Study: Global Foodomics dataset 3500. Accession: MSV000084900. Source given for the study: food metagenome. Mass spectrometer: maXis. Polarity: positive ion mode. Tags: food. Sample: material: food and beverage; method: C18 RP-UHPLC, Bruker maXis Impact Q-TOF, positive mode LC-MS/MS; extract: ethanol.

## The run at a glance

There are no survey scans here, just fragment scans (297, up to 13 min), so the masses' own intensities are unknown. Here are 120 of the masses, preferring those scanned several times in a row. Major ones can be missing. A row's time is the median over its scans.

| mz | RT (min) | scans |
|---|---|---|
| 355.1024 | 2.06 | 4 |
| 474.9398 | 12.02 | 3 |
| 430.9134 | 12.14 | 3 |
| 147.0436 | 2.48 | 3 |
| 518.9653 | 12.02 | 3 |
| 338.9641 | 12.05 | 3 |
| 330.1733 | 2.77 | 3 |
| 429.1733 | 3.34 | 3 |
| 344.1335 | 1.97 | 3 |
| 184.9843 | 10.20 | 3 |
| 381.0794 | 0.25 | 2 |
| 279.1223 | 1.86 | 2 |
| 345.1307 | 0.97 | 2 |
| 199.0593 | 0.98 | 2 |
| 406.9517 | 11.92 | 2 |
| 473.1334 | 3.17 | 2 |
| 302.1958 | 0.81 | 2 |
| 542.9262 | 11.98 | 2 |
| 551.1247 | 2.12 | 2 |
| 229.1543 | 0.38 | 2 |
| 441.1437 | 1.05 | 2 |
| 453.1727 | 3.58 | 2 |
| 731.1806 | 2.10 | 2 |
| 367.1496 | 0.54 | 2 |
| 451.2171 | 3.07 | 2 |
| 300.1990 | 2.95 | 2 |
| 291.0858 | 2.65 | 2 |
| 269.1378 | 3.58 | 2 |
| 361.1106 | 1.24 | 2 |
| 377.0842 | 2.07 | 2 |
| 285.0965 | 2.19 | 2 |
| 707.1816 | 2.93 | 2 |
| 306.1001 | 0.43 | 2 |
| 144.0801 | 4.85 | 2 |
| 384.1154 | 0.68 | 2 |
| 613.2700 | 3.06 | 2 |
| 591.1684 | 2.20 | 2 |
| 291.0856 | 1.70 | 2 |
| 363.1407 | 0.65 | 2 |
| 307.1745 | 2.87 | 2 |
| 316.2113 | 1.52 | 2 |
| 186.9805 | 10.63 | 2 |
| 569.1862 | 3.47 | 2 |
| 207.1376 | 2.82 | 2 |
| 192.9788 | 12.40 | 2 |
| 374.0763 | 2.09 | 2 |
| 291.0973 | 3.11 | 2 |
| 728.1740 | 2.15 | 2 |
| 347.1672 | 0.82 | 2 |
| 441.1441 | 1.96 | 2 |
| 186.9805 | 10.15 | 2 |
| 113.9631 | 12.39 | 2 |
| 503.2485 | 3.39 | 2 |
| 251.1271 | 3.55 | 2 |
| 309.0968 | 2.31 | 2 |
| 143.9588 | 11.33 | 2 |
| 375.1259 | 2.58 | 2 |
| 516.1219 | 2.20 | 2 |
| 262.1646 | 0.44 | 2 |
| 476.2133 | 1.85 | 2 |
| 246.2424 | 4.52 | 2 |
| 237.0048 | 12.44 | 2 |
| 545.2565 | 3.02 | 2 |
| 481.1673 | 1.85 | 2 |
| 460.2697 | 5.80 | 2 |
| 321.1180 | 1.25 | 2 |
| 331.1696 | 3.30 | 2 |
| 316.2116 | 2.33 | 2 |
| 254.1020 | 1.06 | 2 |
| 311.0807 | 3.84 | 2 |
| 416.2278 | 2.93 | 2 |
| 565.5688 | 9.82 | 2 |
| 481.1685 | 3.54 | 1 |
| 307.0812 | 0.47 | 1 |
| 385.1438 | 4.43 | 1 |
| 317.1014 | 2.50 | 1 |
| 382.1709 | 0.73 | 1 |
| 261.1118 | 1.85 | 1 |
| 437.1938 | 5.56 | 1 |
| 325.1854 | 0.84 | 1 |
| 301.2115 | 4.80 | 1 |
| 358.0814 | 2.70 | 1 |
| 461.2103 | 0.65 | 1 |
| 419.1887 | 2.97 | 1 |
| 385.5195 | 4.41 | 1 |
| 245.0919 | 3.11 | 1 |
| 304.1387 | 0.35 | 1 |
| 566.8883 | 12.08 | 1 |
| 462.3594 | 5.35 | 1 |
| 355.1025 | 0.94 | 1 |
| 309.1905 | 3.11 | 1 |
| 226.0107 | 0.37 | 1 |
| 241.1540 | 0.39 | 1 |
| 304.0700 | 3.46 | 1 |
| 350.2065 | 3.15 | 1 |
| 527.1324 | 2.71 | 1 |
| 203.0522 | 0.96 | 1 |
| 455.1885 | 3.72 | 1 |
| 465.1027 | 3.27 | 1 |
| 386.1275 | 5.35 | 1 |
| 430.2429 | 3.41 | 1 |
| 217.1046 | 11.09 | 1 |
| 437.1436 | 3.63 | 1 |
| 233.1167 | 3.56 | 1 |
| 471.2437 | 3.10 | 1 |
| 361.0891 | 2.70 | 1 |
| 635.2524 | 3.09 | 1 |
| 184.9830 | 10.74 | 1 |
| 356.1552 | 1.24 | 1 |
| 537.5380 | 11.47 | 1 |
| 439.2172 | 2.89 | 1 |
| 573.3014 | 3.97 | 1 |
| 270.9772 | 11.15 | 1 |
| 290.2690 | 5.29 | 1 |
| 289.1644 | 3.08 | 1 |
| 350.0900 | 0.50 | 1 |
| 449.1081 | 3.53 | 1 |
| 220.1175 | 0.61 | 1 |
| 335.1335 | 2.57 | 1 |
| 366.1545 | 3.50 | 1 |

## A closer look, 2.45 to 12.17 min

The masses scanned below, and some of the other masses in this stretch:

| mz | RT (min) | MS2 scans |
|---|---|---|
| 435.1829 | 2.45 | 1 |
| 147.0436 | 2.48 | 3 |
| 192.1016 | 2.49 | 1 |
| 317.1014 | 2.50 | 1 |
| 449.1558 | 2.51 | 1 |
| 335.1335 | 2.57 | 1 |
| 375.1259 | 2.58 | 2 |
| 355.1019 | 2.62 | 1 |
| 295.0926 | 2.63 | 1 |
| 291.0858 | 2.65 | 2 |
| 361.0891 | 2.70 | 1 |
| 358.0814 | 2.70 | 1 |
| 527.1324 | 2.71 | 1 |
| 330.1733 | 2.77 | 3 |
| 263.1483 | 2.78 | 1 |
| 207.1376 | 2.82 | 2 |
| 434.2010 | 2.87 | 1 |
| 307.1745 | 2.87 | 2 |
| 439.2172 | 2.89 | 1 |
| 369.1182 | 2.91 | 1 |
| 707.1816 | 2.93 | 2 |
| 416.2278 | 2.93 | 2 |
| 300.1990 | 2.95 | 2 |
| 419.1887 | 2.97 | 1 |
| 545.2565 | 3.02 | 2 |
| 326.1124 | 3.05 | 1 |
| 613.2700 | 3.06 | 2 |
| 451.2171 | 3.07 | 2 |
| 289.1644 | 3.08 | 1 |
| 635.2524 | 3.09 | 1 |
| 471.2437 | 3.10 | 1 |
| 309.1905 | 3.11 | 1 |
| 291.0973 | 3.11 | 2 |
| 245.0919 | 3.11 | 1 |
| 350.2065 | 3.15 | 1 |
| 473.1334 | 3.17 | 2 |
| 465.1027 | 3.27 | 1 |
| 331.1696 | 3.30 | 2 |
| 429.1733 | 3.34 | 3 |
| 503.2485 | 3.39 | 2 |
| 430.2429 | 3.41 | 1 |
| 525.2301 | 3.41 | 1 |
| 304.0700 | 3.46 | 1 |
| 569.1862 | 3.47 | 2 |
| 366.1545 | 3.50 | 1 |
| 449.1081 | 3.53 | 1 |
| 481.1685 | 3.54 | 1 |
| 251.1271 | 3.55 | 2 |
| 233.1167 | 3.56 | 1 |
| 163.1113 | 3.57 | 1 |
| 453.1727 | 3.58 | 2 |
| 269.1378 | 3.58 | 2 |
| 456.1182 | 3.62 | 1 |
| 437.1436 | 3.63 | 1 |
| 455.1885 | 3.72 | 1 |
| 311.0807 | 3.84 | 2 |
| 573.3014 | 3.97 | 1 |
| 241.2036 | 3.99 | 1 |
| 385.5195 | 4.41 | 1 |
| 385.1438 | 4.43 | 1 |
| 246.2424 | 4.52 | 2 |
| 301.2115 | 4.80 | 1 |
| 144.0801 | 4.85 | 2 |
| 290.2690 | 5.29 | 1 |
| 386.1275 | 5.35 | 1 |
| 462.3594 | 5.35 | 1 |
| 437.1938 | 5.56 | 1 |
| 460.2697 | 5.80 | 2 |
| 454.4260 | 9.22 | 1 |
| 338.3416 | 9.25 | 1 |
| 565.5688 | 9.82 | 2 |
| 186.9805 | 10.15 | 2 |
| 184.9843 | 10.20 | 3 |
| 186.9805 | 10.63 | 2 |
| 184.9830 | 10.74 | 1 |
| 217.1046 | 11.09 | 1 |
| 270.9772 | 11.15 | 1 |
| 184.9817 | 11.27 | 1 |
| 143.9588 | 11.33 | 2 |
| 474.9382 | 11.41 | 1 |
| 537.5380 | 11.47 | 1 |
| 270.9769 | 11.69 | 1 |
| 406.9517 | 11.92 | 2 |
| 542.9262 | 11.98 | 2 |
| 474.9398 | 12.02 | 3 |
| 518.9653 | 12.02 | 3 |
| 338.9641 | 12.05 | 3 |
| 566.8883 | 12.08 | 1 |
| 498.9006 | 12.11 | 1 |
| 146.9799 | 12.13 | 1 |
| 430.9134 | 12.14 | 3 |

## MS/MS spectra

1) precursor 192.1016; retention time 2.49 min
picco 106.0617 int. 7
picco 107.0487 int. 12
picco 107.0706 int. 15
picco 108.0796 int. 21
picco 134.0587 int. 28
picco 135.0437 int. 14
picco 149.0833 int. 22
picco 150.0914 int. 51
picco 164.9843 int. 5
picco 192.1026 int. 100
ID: Ion formula probably C11H14NO2+. The call may need more than this one scan. Confidence 0.84.
Annotated peaks: 107.0487 = C7H7O+ (C4H7NO lost); 108.0796 = C7H10N+ (C4H4O2 lost); 134.0587 = C8H8NO+ (C3H6O lost); 135.0437 = C8H7O2+ (C3H7N lost); 149.0833 = C9H11NO+•; 150.0914 = C9H12NO+ (C2H2O lost); 192.1026 = precursor

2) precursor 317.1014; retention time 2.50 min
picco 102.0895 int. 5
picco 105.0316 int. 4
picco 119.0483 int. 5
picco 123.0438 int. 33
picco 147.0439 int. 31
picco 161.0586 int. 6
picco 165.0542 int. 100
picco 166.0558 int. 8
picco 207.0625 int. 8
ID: Likely formula C17H16O6 ([M+H]+, ion C17H17O6+). Confidence 0.85.
Annotated peaks: 119.0483 = C8H7O+; 123.0438 = C7H7O2+; 147.0439 = C9H7O2+; 161.0586 = C10H9O2+; 165.0542 = C9H9O3+

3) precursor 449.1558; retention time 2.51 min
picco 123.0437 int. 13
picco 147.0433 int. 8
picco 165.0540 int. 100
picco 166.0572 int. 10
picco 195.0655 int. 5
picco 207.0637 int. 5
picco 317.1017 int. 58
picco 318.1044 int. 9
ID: Low-mass fragments fit 123.0437 C7H7O2+. Formula candidates: C21H25N2O9+ 0.42.

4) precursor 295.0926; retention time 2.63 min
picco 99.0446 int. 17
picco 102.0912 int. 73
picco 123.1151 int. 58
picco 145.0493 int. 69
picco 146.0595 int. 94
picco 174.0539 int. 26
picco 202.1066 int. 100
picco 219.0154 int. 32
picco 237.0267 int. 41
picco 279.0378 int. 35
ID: Not annotated.

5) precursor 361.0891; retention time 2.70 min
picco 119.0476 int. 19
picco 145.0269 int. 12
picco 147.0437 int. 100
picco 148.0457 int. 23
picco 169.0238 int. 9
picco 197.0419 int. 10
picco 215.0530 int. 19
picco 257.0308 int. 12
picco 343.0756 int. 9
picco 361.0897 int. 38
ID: Tentatively O=C(C=Cc1ccc(O)cc1)OC1CC(O)(C(=O)O)CC(O)C1O or a related isomer (C16H18O8, [M+Na]+). Confidence 0.70. Likely class: Organooxygen compounds. This scan alone may not settle the call.
Annotated peaks: 147.0437 = C9H7O2+; 197.0419 = C7H10NaO5+; 361.0897 = precursor
Structure candidates for C16H18O8 [M+Na]+, most likely first: O=C(C=Cc1ccc(O)cc1)OC1CC(O)(C(=O)O)CC(O)C1O, p=0.36; 4-P-Coumaroylquinic acid, O=C(C=Cc1ccc(O)cc1)OC1C(O)CC(O)(C(=O)O)CC1O, p=0.10; O=C(C=Cc1ccc(O)cc1)OC(=O)C1(O)CC(O)C(O)C(O)C1, p=0.03; not listed, p=0.51

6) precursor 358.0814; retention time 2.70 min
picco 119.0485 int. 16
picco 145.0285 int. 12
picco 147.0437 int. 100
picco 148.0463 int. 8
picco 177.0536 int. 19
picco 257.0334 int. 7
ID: Unassigned.

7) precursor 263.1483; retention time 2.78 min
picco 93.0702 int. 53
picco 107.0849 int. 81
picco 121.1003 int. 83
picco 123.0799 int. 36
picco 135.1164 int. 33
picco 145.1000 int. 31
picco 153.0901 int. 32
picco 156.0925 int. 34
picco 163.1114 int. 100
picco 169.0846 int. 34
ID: Formula candidates: C12H23O6+ 0.63. If right, neutral C12H22O6, [M+H]+. If C12H23O6+: fragment formulas: 169.0846 C9H13O3+, 163.1114 C11H15O+, 153.0901 C9H13O2+, 145.1000 C11H13+, 135.1164 C10H15+, 123.0799 C8H11O+, 121.1003 C9H13+, 107.0849 C8H11+, 93.0702 C7H9+.

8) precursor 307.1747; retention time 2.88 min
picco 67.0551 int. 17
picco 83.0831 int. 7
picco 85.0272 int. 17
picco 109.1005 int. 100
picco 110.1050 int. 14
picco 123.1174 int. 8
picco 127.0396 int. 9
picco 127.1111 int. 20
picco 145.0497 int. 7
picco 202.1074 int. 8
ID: Composition C14H27O7+; not identified further. This scan alone may not settle the call. Confidence 0.91.
Annotated peaks: 85.0272 = C4H5O2+; 109.1005 = C8H13+; 123.1174 = C9H15+; 127.1111 = C8H15O+; 145.0497 = C6H9O4+

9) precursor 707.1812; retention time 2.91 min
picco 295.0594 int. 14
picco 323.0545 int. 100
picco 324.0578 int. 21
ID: Ion formula probably C32H35O18+. Confidence 0.80.
Annotated peaks: 295.0594 = C17H11O5+; 323.0545 = C18H11O6+

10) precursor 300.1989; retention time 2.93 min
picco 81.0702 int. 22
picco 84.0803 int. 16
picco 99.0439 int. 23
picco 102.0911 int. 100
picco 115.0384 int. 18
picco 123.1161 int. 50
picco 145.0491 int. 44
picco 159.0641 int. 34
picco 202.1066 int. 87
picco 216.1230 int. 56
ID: Reads as magnesium adduct ion (MgC12H31NO4Na+). Confidence 0.56.

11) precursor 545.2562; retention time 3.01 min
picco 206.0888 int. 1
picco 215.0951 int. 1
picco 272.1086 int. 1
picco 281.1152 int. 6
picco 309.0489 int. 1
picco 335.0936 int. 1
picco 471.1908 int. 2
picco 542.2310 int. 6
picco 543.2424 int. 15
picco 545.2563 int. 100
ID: Ion formula probably C24H42NaO12+.

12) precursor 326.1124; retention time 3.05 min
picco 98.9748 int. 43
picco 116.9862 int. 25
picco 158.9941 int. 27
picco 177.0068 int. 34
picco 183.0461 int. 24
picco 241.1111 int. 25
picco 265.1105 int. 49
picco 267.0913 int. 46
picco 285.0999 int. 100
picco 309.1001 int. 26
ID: Unknown.

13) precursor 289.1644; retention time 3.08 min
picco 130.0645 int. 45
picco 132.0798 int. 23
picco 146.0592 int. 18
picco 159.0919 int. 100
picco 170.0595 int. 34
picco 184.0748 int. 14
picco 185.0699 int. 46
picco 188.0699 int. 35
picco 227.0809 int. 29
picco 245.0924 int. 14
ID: Ion formula probably C14H25O6+. This ion alone may not settle the call. Much of the strong signal is not assigned to this ion.

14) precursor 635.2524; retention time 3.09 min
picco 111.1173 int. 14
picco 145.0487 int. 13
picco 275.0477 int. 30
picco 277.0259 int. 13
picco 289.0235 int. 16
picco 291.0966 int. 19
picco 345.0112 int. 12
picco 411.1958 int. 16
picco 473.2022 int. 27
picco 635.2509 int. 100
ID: Composition C26H44NaO16+; not identified further. This scan alone may not settle the call.

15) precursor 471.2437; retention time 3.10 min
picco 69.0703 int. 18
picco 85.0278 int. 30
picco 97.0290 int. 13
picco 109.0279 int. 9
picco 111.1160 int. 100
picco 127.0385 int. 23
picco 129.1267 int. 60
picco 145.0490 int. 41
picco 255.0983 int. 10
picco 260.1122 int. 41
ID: Tentatively CC(C)CCC(O)CCOC1OC(CO)C(O)C(O)C1OC1OC(CO)C(O)C(O)C1O or a related isomer (C20H38O12, [M+H]+). Confidence 0.68. Likely class: Fatty Acyls.
Annotated peaks: 69.0703 = C5H9+; 85.0278 = C4H5O2+; 97.0290 = C5H5O2+; 109.0279 = C6H5O2+; 111.1160 = C8H15+; 127.0385 = C6H7O3+; 129.1267 = C8H17O+; 145.0490 = C6H9O4+

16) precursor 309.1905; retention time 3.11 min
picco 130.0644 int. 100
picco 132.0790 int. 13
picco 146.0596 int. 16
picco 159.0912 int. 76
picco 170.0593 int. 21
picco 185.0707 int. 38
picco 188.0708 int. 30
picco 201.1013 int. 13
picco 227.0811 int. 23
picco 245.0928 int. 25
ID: Composition C14H29O7+; not identified further. This scan alone may not settle the call. Much of the strong signal is not assigned to this ion.

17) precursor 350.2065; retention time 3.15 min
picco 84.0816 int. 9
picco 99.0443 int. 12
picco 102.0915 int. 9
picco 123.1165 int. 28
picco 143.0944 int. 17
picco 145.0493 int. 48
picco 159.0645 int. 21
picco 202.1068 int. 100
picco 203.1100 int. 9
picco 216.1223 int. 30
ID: Ion formula probably C18H28N3O4+. The call may need more than this one scan. Confidence 0.54.
Annotated peaks: 99.0443 = C5H7O2+; 102.0915 = C5H12NO+; 123.1165 = C9H15+; 145.0493 = C6H9O4+; 159.0645 = C7H11O4+; 202.1068 = C9H16NO4+; 216.1223 = C10H18NO4+

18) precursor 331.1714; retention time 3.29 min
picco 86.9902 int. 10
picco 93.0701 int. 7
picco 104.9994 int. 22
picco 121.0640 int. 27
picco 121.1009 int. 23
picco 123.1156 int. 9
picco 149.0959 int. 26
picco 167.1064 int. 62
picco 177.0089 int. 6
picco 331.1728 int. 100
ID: Ion formula probably C14H28NaO7+. This ion alone may not settle the call. Confidence 0.73.
Annotated peaks: 93.0701 = C7H9+; 121.0640 = C8H9O+; 121.1009 = C9H13+; 123.1156 = C9H15+; 149.0959 = C10H13O+; 167.1064 = C10H15O2+; 331.1728 = precursor

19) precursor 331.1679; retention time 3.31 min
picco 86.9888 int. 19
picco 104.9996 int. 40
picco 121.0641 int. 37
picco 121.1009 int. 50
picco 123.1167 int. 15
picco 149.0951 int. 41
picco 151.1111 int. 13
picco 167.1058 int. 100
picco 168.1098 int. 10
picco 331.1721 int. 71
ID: Low-mass fragments fit 123.1167 C9H15+, 121.1009 C9H13+. Formula candidates: C15H27N2O4S+ 0.45; C23H23O2+ 0.15.

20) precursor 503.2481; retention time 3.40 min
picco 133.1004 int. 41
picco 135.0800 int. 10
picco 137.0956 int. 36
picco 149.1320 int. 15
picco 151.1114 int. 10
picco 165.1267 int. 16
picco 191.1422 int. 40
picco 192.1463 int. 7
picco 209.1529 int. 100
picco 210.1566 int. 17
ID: Tentatively CC1=C(C=CC(C)OC2OC(COC3OCC(O)C(O)C3O)C(O)C(O)C2O)C(C)(C)CC(=O)C1 or a related isomer (C24H38O11, [M+H]+). Confidence 0.51.
Annotated peaks: 133.1004 = C10H13+; 135.0800 = C9H11O+; 137.0956 = C9H13O+; 149.1320 = C11H17+; 151.1114 = C10H15O+; 165.1267 = C11H17O+; 191.1422 = C13H19O+; 209.1529 = C13H21O2+
Structure candidates for C24H38O11 [M+H]+, most likely first: CC1=C(C=CC(C)OC2OC(COC3OCC(O)C(O)C3O)C(O)C(O)C2O)C(C)(C)CC(=O)C1, p=0.25; CC1=CC(=O)CC(C)(C)C1C=CC(C)OC1OC(COC2OC(CO)C(O)C2O)C(O)C(O)C1O, p=0.07; CC1=C(C=CC(C)OC2OC(CO)C(O)C(O)C2OC2OCC(O)(CO)C2O)C(C)(C)CC(=O)C1, p=0.05; 3-Oxo-alpha-ionol 9-[apiosyl-(1->6)-glucoside], CC1=CC(=O)CC(C)(C)C1C=CC(C)OC1OC(COC2OCC(O)(CO)C2O)C(O)C(O)C1O, p=0.03; not listed, p=0.60

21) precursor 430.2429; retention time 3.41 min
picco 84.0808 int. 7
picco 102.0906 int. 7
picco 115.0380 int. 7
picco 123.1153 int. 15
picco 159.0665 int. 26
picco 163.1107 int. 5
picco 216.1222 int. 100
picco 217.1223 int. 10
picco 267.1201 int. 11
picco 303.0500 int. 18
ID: Low-mass fragments fit 115.0380 C5H7O3+, 84.0808 C5H10N+.

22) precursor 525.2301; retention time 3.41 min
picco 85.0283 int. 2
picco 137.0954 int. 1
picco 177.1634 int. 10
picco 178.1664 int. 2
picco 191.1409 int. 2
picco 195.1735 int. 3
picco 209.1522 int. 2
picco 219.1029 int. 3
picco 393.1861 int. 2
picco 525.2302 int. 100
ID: Elutes with scan 20, and the two masses fit one molecule, C24H38O11, as [M+H]+ there and [M+Na]+ here. So this ion is probably C24H38NaO11+.
Annotated peaks: 85.0283 = C4H5O2+; 137.0954 = C9H13O+; 177.1634 = C13H21+; 191.1409 = C11H20NaO+; 195.1735 = C13H23O+; 209.1522 = C13H21O2+; 393.1861 = C19H30NaO7+; 525.2302 = precursor
Structure candidates for C24H38O11 [M+Na]+, most likely first: CC(=O)C=CC1=C(C)CC(OC2OC(COC3OCC(O)(CO)C3O)C(O)C(O)C2O)CC1(C)C, p=0.09; Eriojaposide A, CC1=CC(=O)CC(C)(C)C1C=CC(C)OC1OC(COC2OCC(O)C(O)C2O)C(O)C(O)C1O, p=0.08; CC(=O)C=CC1=C(C)C(OC2OC(COC3OC(CO)C(O)C3O)C(O)C(O)C2O)CCC1(C)C, p=0.03; not listed, p=0.80

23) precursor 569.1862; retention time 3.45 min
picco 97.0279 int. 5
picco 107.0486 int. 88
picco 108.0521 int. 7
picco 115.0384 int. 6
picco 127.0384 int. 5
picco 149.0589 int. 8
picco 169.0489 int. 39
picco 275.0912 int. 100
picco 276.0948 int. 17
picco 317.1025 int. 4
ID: Likely formula C26H32O14 ([M+H]+, ion C26H33O14+). Confidence 1.00. Likely class: Flavonoids.
Annotated peaks: 97.0279 = C5H5O2+; 107.0486 = C7H7O+; 115.0384 = C5H7O3+; 127.0384 = C6H7O3+; 149.0589 = C9H9O2+; 169.0489 = C8H9O4+; 275.0912 = C15H15O5+; 317.1025 = C17H17O6+

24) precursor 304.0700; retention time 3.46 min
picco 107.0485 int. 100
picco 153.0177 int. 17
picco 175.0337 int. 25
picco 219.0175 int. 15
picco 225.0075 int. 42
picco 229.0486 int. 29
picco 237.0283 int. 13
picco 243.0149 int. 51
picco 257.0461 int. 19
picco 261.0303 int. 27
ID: Reads as calcium adduct ion (CaC10H18NO7+). Confidence 0.62.

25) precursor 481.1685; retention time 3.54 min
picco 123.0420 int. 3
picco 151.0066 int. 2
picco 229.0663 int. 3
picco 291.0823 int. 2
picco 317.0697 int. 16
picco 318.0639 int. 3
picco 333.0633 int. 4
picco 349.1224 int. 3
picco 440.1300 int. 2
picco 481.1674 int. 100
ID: Ion formula probably C21H30NaO11+. This scan alone may not settle the call.

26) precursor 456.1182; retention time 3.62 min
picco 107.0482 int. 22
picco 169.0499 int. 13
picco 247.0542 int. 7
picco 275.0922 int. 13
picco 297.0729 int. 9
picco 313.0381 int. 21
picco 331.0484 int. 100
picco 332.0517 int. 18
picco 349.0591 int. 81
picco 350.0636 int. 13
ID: Unassigned.

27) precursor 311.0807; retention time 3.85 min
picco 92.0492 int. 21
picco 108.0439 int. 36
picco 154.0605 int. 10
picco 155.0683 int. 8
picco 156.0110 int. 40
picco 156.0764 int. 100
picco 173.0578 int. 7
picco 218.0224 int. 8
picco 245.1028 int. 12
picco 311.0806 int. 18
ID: Likely Sulfadimethoxine, COc1cc(NS(=O)(=O)c2ccc(N)cc2)nc(OC)n1 (C12H14N4O4S, [M+H]+). Confidence 0.79. Likely class: Benzene and substituted derivatives.
Annotated peaks: 92.0492 = C6H6N+; 108.0439 = C6H6NO+; 154.0605 = C6H8N3O2+; 156.0110 = C6H6NO2S+; 156.0764 = C6H10N3O2+; 218.0224 = C6H8N3O4S+ (C6H7N lost); 245.1028 = C12H13N4O2+ (H2O2S lost); 311.0806 = precursor
Structure candidates for C12H14N4O4S [M+H]+, most likely first: Sulfadimethoxine, COc1cc(NS(=O)(=O)c2ccc(N)cc2)nc(OC)n1, p=0.79; sulphamoprine, COc1cc(OC)nc(NS(=O)(=O)c2ccc(N)cc2)n1, p=0.09; Sulfadoxine, COc1ncnc(NS(=O)(=O)c2ccc(N)cc2)c1OC, p=0.05; not listed, p=0.07

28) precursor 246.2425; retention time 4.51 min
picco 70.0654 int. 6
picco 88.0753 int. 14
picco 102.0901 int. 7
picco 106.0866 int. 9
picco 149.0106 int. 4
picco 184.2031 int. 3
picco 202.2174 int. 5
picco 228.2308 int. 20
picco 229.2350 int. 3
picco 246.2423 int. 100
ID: Composition C14H32NO2+; not identified further. This scan alone may not settle the call. Confidence 0.98.
Annotated peaks: 228.2308 = C14H30NO+ (H2O lost); 246.2423 = precursor

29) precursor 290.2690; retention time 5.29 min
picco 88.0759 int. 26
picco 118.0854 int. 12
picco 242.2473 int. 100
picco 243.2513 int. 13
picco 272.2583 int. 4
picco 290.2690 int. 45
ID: Ion formula probably C16H36NO3+. Confidence 0.50.
Annotated peaks: 88.0759 = C4H10NO+; 118.0854 = C5H12NO2+; 242.2473 = C15H32NO+ (CH4O2 lost); 272.2583 = C16H34NO2+ (H2O lost); 290.2690 = precursor
Structure candidates for C16H36NO3 [M]+, most likely first: dodecyl-hydroxy-bis(2-hydroxyethyl)azanium, CCCCCCCCCCCC[N+](O)(CCO)CCO, p=0.43; not listed, p=0.57

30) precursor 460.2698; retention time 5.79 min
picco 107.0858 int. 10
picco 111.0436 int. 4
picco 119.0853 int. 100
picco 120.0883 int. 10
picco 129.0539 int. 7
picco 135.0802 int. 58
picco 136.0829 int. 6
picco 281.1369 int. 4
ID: Low-mass fragments fit 135.0802 C9H11O+, 119.0853 C9H11+, 107.0858 C8H11+. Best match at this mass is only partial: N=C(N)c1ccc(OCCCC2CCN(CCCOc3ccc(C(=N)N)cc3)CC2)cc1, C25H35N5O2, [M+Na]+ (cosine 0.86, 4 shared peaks).

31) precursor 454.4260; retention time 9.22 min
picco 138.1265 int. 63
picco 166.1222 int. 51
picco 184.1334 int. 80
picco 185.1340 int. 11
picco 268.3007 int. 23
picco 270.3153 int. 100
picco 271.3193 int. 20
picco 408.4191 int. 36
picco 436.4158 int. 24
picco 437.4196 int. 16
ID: Tentatively 10-(octadecylamino)-10-oxodecanoic acid, CCCCCCCCCCCCCCCCCCNC(=O)CCCCCCCCC(=O)O or a related isomer (C28H55NO3, [M+H]+). Confidence 0.69. Likely class: Fatty Acyls.
Annotated peaks: 138.1265 = C9H16N+; 166.1222 = C10H16NO+; 184.1334 = C10H18NO2+; 270.3153 = C18H40N+; 408.4191 = C27H54NO+ (CH2O2 lost)

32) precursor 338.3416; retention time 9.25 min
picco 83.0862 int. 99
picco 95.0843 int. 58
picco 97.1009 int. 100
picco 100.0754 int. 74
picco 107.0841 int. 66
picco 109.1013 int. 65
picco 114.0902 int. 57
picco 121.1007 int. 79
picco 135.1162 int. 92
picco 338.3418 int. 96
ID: Likely formula C22H43NO ([M+H]+, ion C22H44NO+). Confidence 0.97.
Annotated peaks: 83.0862 = C6H11+; 95.0843 = C7H11+; 97.1009 = C7H13+; 100.0754 = C5H10NO+; 109.1013 = C8H13+; 114.0902 = C6H12NO+; 121.1007 = C9H13+; 135.1162 = C10H15+; 338.3418 = precursor

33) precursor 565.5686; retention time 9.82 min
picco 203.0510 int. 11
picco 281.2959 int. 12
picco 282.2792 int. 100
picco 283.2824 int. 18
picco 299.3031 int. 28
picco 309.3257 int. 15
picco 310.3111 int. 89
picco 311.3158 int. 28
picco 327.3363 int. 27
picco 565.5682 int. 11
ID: Ion formula probably C36H73N2O2+. The call may need more than this one scan.

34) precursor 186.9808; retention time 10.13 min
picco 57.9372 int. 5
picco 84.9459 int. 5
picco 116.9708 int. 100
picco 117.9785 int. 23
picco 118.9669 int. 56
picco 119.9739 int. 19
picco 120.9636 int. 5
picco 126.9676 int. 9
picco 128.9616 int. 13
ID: Reads as inorganic or metal-containing ion. Confidence 0.80.

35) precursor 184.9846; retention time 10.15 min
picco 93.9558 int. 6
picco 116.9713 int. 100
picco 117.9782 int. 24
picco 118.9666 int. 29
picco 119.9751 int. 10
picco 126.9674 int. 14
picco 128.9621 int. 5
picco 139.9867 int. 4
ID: Reads as inorganic or metal-containing ion. Confidence 0.80.

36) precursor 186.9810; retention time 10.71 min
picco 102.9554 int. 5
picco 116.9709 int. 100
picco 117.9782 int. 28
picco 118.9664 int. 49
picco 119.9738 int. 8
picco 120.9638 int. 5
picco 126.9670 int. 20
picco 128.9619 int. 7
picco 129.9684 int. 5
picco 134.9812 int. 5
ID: Reads as inorganic or metal-containing ion. Confidence 0.80.

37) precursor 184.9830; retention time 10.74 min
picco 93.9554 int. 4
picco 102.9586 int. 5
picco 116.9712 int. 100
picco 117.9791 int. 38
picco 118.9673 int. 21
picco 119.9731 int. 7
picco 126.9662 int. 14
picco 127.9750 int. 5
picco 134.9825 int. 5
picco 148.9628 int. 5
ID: Reads as inorganic or metal-containing ion. Confidence 0.80.

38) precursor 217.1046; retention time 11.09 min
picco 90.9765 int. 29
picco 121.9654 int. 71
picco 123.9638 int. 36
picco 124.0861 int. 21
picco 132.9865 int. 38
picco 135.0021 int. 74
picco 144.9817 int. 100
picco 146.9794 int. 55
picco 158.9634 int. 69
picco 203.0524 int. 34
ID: Low-mass fragments fit 124.0861 C6H10N3+.

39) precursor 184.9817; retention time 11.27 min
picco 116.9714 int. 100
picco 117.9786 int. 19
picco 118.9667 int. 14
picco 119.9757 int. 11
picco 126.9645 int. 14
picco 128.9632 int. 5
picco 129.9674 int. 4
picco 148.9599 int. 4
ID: Reads as inorganic or metal-containing ion. Confidence 0.80.

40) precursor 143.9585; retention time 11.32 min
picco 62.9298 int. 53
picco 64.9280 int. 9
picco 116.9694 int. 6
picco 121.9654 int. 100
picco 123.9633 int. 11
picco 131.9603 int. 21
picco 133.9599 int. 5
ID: Reads as inorganic or metal-containing ion. Confidence 0.80.

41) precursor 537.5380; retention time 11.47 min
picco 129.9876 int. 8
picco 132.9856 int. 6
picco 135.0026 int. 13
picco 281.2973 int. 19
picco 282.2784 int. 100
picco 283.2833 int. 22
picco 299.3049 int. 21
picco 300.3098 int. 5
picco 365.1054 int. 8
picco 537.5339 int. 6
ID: Likely formula C34H68N2O2 ([M+H]+, ion C34H69N2O2+). Confidence 0.87. Likely class: Fatty Acyls.
Annotated peaks: 282.2784 = C18H36NO+; 299.3049 = C18H39N2O+; 537.5339 = precursor
Structure candidates for C34H68N2O2 [M+H]+, most likely first: N-[2-(hexadecanoylamino)ethyl]hexadecanamide, CCCCCCCCCCCCCCCC(=O)NCCNC(=O)CCCCCCCCCCCCCCC, p=0.54; not listed, p=0.46

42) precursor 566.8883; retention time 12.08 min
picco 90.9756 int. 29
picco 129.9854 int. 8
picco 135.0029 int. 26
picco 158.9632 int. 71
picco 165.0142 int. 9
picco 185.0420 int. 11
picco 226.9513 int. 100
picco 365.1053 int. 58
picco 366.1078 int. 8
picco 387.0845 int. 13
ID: Reads as salt cluster ion. This scan alone may not settle the call. Confidence 0.78.

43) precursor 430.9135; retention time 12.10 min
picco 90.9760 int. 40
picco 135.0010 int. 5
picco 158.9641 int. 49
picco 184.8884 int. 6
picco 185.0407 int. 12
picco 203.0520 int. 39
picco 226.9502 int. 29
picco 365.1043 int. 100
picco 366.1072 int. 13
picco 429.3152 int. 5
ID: Reads as salt cluster ion. Confidence 0.81.

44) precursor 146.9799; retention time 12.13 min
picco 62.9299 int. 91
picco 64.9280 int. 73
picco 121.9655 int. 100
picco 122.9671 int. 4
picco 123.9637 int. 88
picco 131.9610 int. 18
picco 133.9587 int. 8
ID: Reads as inorganic or metal-containing ion. Confidence 0.80.

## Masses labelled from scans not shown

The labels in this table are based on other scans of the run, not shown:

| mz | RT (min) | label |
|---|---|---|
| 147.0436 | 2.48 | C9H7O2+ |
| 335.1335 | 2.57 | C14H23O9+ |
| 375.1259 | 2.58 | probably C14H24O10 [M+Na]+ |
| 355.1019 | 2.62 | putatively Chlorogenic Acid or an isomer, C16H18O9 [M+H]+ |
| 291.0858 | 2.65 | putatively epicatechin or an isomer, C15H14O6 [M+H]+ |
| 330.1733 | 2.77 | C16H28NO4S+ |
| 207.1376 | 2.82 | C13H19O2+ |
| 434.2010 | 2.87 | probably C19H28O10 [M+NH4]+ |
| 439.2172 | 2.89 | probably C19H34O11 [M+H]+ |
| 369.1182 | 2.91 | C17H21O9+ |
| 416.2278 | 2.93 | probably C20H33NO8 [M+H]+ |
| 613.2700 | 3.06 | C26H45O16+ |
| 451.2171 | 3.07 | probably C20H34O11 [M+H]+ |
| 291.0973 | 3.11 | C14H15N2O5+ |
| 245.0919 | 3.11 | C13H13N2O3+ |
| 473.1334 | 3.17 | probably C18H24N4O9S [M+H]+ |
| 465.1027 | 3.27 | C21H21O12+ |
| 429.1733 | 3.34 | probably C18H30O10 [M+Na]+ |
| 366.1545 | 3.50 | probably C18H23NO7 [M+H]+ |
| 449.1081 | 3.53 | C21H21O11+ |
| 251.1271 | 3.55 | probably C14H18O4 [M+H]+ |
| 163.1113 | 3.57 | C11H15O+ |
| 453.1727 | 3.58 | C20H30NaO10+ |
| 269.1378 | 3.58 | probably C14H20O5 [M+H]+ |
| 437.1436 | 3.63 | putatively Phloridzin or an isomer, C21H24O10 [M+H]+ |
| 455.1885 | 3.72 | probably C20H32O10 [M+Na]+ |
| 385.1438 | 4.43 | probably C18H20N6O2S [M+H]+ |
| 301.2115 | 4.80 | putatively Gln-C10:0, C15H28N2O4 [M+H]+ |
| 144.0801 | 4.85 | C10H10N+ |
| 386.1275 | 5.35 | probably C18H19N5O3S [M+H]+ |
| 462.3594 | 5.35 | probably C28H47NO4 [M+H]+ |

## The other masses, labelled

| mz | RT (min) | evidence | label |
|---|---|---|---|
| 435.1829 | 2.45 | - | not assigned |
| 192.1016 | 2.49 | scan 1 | tentatively C11H14NO2+ |
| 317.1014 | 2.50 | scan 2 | probably C17H16O6 [M+H]+ |
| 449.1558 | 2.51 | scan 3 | not assigned |
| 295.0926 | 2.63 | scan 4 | not assigned |
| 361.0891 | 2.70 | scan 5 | tentatively O=C(C=Cc1ccc(O)cc1)OC1CC(O)(C(=O)O)CC(O)C1O or an isomer, C16H18O8 [M+Na]+ |
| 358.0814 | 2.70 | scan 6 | not assigned |
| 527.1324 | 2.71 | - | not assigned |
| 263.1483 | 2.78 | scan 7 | not assigned |
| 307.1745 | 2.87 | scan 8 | probably C14H27O7+ |
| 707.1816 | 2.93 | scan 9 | tentatively C32H35O18+ |
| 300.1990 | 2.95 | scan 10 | probably a magnesium adduct ion |
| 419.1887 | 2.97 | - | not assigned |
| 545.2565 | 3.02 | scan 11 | tentatively C24H42NaO12+ |
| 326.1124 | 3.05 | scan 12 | not assigned |
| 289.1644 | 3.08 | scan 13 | tentatively C14H25O6+ (the spectrum may be mixed) |
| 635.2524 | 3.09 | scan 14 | probably C26H44NaO16+ |
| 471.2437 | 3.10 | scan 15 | tentatively CC(C)CCC(O)CCOC1OC(CO)C(O)C(O)C1OC1OC(CO)C(O)C(O)C1O or an isomer, C20H38O12 [M+H]+ |
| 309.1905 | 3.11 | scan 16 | probably C14H29O7+ (the spectrum may be mixed) |
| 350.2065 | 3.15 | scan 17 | tentatively C18H28N3O4+ |
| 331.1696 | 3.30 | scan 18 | tentatively C14H28NaO7+ |
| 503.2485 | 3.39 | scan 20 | tentatively CC1=C(C=CC(C)OC2OC(COC3OCC(O)C(O)C3O)C(O)C(O)C2O)C(C)(C)CC(=O)C1 or an isomer, C24H38O11 [M+H]+ |
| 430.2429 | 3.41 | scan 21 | not assigned |
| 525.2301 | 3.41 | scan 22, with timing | probably [M+Na]+ of the molecule that gives 503.2485 (C24H38O11) |
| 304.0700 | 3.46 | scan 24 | probably a calcium adduct ion |
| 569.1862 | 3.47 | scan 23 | probably C26H32O14 [M+H]+ |
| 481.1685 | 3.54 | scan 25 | tentatively C21H30NaO11+ |
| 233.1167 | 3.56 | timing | probably [M+H-2H2O]+ of the molecule that gives 269.1378 (C14H20O5) |
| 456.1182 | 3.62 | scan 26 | not assigned |
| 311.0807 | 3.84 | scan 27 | likely Sulfadimethoxine, C12H14N4O4S [M+H]+, often an added standard |
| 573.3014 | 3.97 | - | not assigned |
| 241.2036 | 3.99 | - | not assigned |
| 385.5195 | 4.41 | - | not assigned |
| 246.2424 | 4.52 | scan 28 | probably C14H32NO2+ |
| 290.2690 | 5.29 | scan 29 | tentatively C16H36NO3+ |
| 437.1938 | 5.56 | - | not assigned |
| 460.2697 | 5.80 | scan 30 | not assigned |
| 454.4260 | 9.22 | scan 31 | tentatively 10-(octadecylamino)-10-oxodecanoic acid or an isomer, C28H55NO3 [M+H]+, usually a lab contaminant |
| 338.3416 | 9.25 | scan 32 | probably C22H43NO [M+H]+ |
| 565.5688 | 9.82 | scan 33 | tentatively C36H73N2O2+ |
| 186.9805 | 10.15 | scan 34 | probably an inorganic or metal-containing ion |
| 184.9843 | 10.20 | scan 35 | probably an inorganic or metal-containing ion |
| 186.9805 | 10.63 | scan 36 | probably an inorganic or metal-containing ion |
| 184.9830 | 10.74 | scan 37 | probably an inorganic or metal-containing ion |
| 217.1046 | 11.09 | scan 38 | not assigned |
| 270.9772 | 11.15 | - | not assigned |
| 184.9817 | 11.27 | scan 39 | probably an inorganic or metal-containing ion |
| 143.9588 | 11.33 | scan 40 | probably an inorganic or metal-containing ion |
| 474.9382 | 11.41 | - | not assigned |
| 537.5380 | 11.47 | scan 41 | probably C34H68N2O2 [M+H]+ |
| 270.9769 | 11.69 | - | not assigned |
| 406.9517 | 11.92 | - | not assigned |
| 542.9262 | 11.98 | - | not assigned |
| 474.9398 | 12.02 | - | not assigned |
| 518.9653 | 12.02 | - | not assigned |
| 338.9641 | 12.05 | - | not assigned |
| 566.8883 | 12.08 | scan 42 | probably a salt cluster ion |
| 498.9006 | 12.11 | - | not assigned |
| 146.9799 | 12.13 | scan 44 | probably an inorganic or metal-containing ion |
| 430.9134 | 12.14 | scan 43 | probably a salt cluster ion |

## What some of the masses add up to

- At 3.39 min, 2 masses probably come from one molecule, tentatively CC1=C(C=CC(C)OC2OC(COC3OCC(O)C(O)C3O)C(O)C(O)C2O)C(C)(C)CC(=O)C1 or an isomer (C24H38O11): 503.2485 [M+H]+ and 525.2301 [M+Na]+.
- At 3.58 min, 2 masses probably come from one molecule, C14H20O5: 269.1378 [M+H]+ and 233.1167 [M+H-2H2O]+.